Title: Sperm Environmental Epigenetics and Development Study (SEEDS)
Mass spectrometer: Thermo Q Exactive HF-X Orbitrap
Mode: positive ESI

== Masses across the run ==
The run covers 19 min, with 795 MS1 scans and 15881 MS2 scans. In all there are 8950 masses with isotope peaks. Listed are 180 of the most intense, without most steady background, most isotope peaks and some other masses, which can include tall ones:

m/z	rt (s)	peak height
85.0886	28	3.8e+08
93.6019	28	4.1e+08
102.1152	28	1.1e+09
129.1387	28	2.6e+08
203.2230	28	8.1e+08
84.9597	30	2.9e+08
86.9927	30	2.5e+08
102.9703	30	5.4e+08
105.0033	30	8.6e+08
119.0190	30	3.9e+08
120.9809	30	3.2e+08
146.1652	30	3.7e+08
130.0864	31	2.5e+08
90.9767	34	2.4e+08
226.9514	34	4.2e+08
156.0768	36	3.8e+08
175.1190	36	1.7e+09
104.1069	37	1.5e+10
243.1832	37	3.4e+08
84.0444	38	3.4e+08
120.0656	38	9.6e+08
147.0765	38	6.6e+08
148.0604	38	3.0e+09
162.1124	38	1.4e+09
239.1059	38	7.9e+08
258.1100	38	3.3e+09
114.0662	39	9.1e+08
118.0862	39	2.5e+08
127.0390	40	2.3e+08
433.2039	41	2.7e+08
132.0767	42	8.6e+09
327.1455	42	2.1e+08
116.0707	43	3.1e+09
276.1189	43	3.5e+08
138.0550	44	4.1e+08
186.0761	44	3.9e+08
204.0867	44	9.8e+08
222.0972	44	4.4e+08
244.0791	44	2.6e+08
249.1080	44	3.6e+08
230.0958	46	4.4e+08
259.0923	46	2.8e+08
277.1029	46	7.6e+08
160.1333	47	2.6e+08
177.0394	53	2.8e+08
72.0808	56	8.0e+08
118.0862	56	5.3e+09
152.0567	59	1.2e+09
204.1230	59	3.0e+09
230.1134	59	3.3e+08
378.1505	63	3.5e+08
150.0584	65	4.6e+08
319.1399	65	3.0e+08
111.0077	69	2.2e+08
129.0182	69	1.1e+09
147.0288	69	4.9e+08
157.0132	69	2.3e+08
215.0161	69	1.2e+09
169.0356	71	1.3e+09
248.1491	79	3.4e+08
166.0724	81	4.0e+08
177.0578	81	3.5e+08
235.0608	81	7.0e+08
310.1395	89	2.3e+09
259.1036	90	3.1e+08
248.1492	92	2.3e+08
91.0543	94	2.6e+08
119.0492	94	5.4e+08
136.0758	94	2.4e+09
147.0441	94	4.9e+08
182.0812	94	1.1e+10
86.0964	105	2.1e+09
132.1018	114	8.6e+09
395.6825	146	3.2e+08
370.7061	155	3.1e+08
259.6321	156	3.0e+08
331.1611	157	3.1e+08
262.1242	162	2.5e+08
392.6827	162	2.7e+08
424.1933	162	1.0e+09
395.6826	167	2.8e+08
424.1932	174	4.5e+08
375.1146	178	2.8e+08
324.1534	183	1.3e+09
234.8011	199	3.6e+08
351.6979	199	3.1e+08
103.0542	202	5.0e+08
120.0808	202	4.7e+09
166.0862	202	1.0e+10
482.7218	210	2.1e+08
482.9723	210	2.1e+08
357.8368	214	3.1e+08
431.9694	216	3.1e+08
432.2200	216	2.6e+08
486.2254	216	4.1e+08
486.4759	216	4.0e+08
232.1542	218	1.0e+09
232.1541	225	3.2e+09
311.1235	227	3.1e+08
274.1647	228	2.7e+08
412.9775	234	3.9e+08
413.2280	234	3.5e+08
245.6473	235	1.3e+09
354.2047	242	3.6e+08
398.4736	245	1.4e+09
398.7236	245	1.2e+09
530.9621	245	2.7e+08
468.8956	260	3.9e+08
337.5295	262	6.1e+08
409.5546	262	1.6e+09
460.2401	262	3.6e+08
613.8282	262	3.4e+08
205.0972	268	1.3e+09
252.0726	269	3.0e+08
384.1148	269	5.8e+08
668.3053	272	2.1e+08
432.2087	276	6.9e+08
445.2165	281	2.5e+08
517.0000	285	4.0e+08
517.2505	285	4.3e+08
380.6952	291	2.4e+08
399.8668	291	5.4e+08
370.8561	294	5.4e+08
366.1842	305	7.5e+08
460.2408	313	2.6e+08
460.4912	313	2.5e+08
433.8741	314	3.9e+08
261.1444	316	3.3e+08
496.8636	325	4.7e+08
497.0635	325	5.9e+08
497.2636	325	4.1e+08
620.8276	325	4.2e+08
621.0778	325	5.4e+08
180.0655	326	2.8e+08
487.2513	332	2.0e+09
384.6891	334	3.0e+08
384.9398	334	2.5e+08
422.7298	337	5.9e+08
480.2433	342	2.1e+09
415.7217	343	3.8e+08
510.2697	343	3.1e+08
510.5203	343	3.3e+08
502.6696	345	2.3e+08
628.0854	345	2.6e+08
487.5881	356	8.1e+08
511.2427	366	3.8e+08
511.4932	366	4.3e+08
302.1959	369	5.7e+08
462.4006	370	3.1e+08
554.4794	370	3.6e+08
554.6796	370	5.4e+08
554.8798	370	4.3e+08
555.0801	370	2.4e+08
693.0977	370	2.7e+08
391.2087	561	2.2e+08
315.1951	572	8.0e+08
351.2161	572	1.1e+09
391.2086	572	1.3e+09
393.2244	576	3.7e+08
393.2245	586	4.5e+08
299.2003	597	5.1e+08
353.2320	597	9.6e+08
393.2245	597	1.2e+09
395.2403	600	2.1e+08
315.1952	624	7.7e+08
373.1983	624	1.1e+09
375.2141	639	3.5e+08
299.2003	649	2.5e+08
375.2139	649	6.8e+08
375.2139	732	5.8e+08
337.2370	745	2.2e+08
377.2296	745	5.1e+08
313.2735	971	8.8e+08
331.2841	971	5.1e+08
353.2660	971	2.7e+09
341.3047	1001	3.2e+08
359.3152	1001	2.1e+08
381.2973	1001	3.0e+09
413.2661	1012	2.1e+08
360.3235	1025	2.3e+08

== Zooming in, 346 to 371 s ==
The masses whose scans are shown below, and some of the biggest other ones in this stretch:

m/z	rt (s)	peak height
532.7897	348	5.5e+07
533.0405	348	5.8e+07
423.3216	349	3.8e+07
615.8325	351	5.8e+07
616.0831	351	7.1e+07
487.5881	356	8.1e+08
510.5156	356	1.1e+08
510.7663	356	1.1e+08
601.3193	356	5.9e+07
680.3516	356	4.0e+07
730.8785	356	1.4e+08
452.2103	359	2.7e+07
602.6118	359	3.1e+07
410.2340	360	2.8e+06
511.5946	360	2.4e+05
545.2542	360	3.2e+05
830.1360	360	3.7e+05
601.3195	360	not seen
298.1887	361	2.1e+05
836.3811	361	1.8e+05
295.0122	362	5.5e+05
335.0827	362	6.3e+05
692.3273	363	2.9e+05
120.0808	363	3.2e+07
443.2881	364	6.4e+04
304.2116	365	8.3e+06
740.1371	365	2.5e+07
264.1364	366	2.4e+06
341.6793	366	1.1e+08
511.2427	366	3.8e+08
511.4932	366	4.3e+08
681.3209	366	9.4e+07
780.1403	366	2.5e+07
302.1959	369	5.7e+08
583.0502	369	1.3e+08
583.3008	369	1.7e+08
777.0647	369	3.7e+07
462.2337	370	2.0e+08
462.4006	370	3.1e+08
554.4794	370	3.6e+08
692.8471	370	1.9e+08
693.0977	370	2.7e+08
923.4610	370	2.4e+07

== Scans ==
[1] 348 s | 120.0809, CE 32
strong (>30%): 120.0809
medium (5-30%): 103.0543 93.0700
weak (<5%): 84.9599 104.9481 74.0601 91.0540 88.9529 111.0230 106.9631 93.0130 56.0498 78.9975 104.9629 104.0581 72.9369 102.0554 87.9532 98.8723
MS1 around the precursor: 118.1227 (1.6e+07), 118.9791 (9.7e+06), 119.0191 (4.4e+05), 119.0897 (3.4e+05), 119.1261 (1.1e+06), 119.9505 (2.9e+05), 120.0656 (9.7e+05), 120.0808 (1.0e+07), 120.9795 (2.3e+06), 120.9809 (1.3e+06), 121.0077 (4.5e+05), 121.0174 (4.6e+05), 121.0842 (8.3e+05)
The ion is C8H10N+. (p = 1.00) Class: Organonitrogen compounds.

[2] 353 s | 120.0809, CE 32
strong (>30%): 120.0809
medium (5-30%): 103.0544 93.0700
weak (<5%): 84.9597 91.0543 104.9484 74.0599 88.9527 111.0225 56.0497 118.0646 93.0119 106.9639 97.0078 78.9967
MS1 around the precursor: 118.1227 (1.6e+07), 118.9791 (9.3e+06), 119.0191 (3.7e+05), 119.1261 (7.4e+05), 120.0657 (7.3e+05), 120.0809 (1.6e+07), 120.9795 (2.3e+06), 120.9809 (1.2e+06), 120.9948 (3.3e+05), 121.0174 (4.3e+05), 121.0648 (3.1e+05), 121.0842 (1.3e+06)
Fragments: 103.0544 C8H7+, 93.0700 C7H9+. The ion is C8H10N+. (p = 1.00)

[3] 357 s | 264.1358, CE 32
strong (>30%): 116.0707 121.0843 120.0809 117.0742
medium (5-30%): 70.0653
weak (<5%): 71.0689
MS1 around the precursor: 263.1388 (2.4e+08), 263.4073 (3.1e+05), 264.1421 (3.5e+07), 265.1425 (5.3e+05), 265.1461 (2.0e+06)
Low-mass fragments fit 120.0809 C8H10N+, 116.0707 C5H10NO2+, 70.0653 C4H8N+. Often a marker: 120.0809 (phenylalanine immonium); isomers are possible. The spectrum may be mixed.

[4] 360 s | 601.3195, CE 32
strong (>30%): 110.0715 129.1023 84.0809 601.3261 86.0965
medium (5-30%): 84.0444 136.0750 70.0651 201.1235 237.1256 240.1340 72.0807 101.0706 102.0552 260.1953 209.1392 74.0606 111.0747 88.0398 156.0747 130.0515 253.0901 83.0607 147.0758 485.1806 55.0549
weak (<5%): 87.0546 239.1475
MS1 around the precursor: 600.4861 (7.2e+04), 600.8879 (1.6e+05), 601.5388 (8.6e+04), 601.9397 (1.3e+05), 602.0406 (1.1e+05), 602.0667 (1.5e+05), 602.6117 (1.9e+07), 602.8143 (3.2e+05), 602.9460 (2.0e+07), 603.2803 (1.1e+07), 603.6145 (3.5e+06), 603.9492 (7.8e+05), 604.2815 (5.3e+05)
Ion C26H45N6O10+, likely [M+H]+ of C26H44N6O10; structure open. (p = 0.70) Class: Polypeptides. This scan alone may not settle the call.

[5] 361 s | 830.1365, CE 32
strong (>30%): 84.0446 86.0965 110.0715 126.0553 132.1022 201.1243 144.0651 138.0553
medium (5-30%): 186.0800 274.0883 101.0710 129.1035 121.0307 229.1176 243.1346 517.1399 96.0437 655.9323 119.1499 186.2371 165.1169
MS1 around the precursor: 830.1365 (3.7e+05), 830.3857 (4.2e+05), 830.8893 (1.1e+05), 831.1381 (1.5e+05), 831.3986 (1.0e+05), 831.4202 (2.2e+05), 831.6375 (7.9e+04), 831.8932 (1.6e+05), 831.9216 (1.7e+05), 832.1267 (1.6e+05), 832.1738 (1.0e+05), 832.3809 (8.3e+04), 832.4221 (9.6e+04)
Low-mass fragments fit 132.1022 C6H14NO2+, 126.0553 C6H8NO2+, 110.0715 C5H8N3+, 86.0965 C5H12N+, 84.0446 C4H6NO+. Often a marker: 110.0715 (histidine immonium), 86.0965 (leucine or isoleucine immonium), 84.0446 (glutamate or glutamine fragment); isomers are possible. The spectrum may be mixed.

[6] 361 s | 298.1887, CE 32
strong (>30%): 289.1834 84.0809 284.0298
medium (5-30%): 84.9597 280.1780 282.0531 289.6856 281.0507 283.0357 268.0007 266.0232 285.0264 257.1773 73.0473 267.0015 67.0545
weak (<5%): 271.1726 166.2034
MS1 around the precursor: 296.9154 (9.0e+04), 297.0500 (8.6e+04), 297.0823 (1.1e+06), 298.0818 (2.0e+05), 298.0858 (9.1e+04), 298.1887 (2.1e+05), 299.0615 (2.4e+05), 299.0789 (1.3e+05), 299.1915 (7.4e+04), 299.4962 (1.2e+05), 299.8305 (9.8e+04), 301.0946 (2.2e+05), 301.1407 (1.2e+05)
Low-mass fragments fit 84.0809 C5H10N+, 67.0545 C5H7+. Often a marker: 84.0809 (lysine or pipecolate immonium); isomers are possible. The spectrum may be mixed.

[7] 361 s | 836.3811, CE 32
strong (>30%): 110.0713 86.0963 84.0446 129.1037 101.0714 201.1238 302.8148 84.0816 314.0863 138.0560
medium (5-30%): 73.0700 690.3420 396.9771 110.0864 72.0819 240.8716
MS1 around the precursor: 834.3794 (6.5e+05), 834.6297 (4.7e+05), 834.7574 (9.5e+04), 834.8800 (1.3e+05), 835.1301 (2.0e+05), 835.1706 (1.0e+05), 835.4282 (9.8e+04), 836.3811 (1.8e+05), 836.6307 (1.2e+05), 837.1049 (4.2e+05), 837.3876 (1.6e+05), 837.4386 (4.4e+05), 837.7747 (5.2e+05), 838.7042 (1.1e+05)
Low-mass fragments fit 110.0713 C5H8N3+, 101.0714 C4H9N2O+, 86.0963 C5H12N+, 84.0446 C4H6NO+. Often a marker: 110.0713 (histidine immonium), 86.0963 (leucine or isoleucine immonium), 84.0446 (glutamate or glutamine fragment); isomers are possible. The spectrum may be mixed.

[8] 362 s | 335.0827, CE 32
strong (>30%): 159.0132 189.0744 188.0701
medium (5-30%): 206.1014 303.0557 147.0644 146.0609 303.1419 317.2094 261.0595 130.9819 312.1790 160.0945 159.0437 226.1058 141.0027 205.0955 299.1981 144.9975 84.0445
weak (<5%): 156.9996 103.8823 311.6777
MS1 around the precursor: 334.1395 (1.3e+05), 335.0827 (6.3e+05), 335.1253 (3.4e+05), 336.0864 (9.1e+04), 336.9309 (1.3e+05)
Losses from the precursor: CH4O to 303.0557. Low-mass fragments fit 84.0445 C4H6NO+.

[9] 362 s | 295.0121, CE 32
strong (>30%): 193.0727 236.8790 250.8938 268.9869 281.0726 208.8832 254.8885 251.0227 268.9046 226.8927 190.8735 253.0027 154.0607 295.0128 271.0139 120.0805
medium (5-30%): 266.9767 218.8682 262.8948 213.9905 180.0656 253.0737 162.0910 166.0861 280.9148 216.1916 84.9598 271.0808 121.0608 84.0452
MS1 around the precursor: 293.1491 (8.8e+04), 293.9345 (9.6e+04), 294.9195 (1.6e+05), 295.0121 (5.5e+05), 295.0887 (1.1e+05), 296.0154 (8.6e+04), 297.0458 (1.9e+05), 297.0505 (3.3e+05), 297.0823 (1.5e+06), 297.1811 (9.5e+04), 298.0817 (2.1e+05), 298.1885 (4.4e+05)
Losses from the precursor: C2H2O to 253.0027, CO2 to 251.0227.

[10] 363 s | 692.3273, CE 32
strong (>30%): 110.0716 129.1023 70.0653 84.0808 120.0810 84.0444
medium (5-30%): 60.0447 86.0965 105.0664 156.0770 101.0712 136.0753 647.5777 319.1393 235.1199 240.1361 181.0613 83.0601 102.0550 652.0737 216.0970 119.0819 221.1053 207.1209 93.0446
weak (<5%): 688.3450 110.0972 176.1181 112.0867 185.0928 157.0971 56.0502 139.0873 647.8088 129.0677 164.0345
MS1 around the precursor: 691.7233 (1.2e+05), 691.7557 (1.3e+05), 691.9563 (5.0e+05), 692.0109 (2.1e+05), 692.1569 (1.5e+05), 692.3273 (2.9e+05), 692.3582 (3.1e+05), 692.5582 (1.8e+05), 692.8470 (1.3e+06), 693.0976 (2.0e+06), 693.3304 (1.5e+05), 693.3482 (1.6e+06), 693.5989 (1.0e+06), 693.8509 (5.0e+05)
Low-mass fragments fit 129.1023 C6H13N2O+, 120.0810 C8H10N+, 110.0716 C5H8N3+, 84.0808 C5H10N+, 70.0653 C4H8N+. Often a marker: 120.0810 (phenylalanine immonium), 110.0716 (histidine immonium), 84.0808 (lysine or pipecolate immonium); isomers are possible. The spectrum may be mixed.

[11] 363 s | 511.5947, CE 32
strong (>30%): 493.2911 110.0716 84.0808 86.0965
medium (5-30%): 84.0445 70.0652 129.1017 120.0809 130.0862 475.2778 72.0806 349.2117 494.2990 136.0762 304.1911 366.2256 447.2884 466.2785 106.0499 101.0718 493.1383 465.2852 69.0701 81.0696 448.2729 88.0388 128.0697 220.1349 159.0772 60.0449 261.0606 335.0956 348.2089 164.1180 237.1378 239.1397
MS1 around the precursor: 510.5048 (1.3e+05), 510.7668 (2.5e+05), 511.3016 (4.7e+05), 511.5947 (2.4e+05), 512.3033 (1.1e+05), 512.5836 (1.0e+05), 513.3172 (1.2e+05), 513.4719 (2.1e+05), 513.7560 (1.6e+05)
Low-mass fragments fit 110.0716 C5H8N3+, 86.0965 C5H12N+, 84.0808 C5H10N+, 84.0445 C4H6NO+, 70.0652 C4H8N+. Often a marker: 110.0716 (histidine immonium), 86.0965 (leucine or isoleucine immonium), 84.0808 (lysine or pipecolate immonium); isomers are possible. The spectrum may be mixed.

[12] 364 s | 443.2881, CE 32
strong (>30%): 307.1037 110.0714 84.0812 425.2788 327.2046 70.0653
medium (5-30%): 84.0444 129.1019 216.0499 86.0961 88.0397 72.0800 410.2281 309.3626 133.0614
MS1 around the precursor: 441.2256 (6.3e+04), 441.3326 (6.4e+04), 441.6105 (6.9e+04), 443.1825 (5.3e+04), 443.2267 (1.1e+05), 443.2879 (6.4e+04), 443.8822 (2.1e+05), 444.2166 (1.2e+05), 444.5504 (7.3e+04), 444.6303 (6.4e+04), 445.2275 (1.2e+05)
Losses from the precursor: H2O to 425.2788. Low-mass fragments fit 110.0714 C5H8N3+, 86.0961 C5H12N+, 84.0812 C5H10N+, 84.0444 C4H6NO+, 70.0653 C4H8N+. Often a marker: 110.0714 (histidine immonium), 86.0961 (leucine or isoleucine immonium), 84.0812 (lysine or pipecolate immonium); isomers are possible. The spectrum may be mixed.

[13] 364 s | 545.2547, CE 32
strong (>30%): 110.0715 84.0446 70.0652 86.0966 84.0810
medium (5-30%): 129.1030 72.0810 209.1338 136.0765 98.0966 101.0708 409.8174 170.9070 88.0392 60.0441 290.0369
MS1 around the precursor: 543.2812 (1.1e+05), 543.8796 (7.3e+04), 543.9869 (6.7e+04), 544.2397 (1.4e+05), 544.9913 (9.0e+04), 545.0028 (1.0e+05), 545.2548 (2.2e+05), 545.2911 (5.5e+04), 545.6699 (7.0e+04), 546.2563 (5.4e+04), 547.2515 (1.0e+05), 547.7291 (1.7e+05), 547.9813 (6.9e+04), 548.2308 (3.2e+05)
Low-mass fragments fit 110.0715 C5H8N3+, 86.0966 C5H12N+, 84.0810 C5H10N+, 84.0446 C4H6NO+, 70.0652 C4H8N+. Often a marker: 110.0715 (histidine immonium), 86.0966 (leucine or isoleucine immonium), 84.0810 (lysine or pipecolate immonium); isomers are possible. The spectrum may be mixed.

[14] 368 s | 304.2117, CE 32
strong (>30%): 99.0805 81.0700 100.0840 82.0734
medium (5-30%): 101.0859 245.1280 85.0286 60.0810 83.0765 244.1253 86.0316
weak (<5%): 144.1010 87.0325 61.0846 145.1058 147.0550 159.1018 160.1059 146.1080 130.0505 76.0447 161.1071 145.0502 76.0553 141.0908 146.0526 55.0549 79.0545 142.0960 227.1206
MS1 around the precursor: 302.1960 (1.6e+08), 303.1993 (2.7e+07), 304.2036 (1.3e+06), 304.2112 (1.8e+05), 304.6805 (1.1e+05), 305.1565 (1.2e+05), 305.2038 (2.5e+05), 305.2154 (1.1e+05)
Low-mass fragments fit 99.0805 C6H11O+, 85.0286 C4H5O2+, 81.0700 C6H9+, 60.0810 C3H10N+. Often a marker: 85.0286 (the acylcarnitine marker); isomers are possible. The spectrum may be mixed.

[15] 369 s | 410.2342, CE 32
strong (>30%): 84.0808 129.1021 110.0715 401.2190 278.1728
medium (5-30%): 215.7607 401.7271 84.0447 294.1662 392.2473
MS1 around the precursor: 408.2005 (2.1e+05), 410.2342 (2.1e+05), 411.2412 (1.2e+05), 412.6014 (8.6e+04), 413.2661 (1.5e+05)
Low-mass fragments fit 129.1021 C6H13N2O+, 110.0715 C5H8N3+, 84.0808 C5H10N+, 84.0447 C4H6NO+. Often a marker: 110.0715 (histidine immonium), 84.0808 (lysine or pipecolate immonium), 84.0447 (glutamate or glutamine fragment); isomers are possible.

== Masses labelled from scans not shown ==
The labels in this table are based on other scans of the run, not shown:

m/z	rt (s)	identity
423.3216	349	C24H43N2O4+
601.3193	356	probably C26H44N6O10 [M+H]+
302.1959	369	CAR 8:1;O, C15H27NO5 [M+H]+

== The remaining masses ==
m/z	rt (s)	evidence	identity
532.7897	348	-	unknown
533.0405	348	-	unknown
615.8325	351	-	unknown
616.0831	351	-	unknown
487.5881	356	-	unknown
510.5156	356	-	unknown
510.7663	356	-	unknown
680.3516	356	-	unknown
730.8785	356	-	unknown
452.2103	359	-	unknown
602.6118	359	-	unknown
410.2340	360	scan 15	unknown
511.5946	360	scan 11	unknown
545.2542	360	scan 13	unknown
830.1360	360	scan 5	unknown
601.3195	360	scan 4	probably C26H44N6O10 [M+H]+ (not in the survey scan, so doubtful)
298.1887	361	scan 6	unknown
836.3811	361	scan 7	unknown
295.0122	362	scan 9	unknown
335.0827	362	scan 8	unknown
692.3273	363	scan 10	unknown
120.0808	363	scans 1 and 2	C8H10N+
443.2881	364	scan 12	unknown
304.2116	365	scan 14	unknown
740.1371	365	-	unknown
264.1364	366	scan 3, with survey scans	probably an isotope peak of 263.1389
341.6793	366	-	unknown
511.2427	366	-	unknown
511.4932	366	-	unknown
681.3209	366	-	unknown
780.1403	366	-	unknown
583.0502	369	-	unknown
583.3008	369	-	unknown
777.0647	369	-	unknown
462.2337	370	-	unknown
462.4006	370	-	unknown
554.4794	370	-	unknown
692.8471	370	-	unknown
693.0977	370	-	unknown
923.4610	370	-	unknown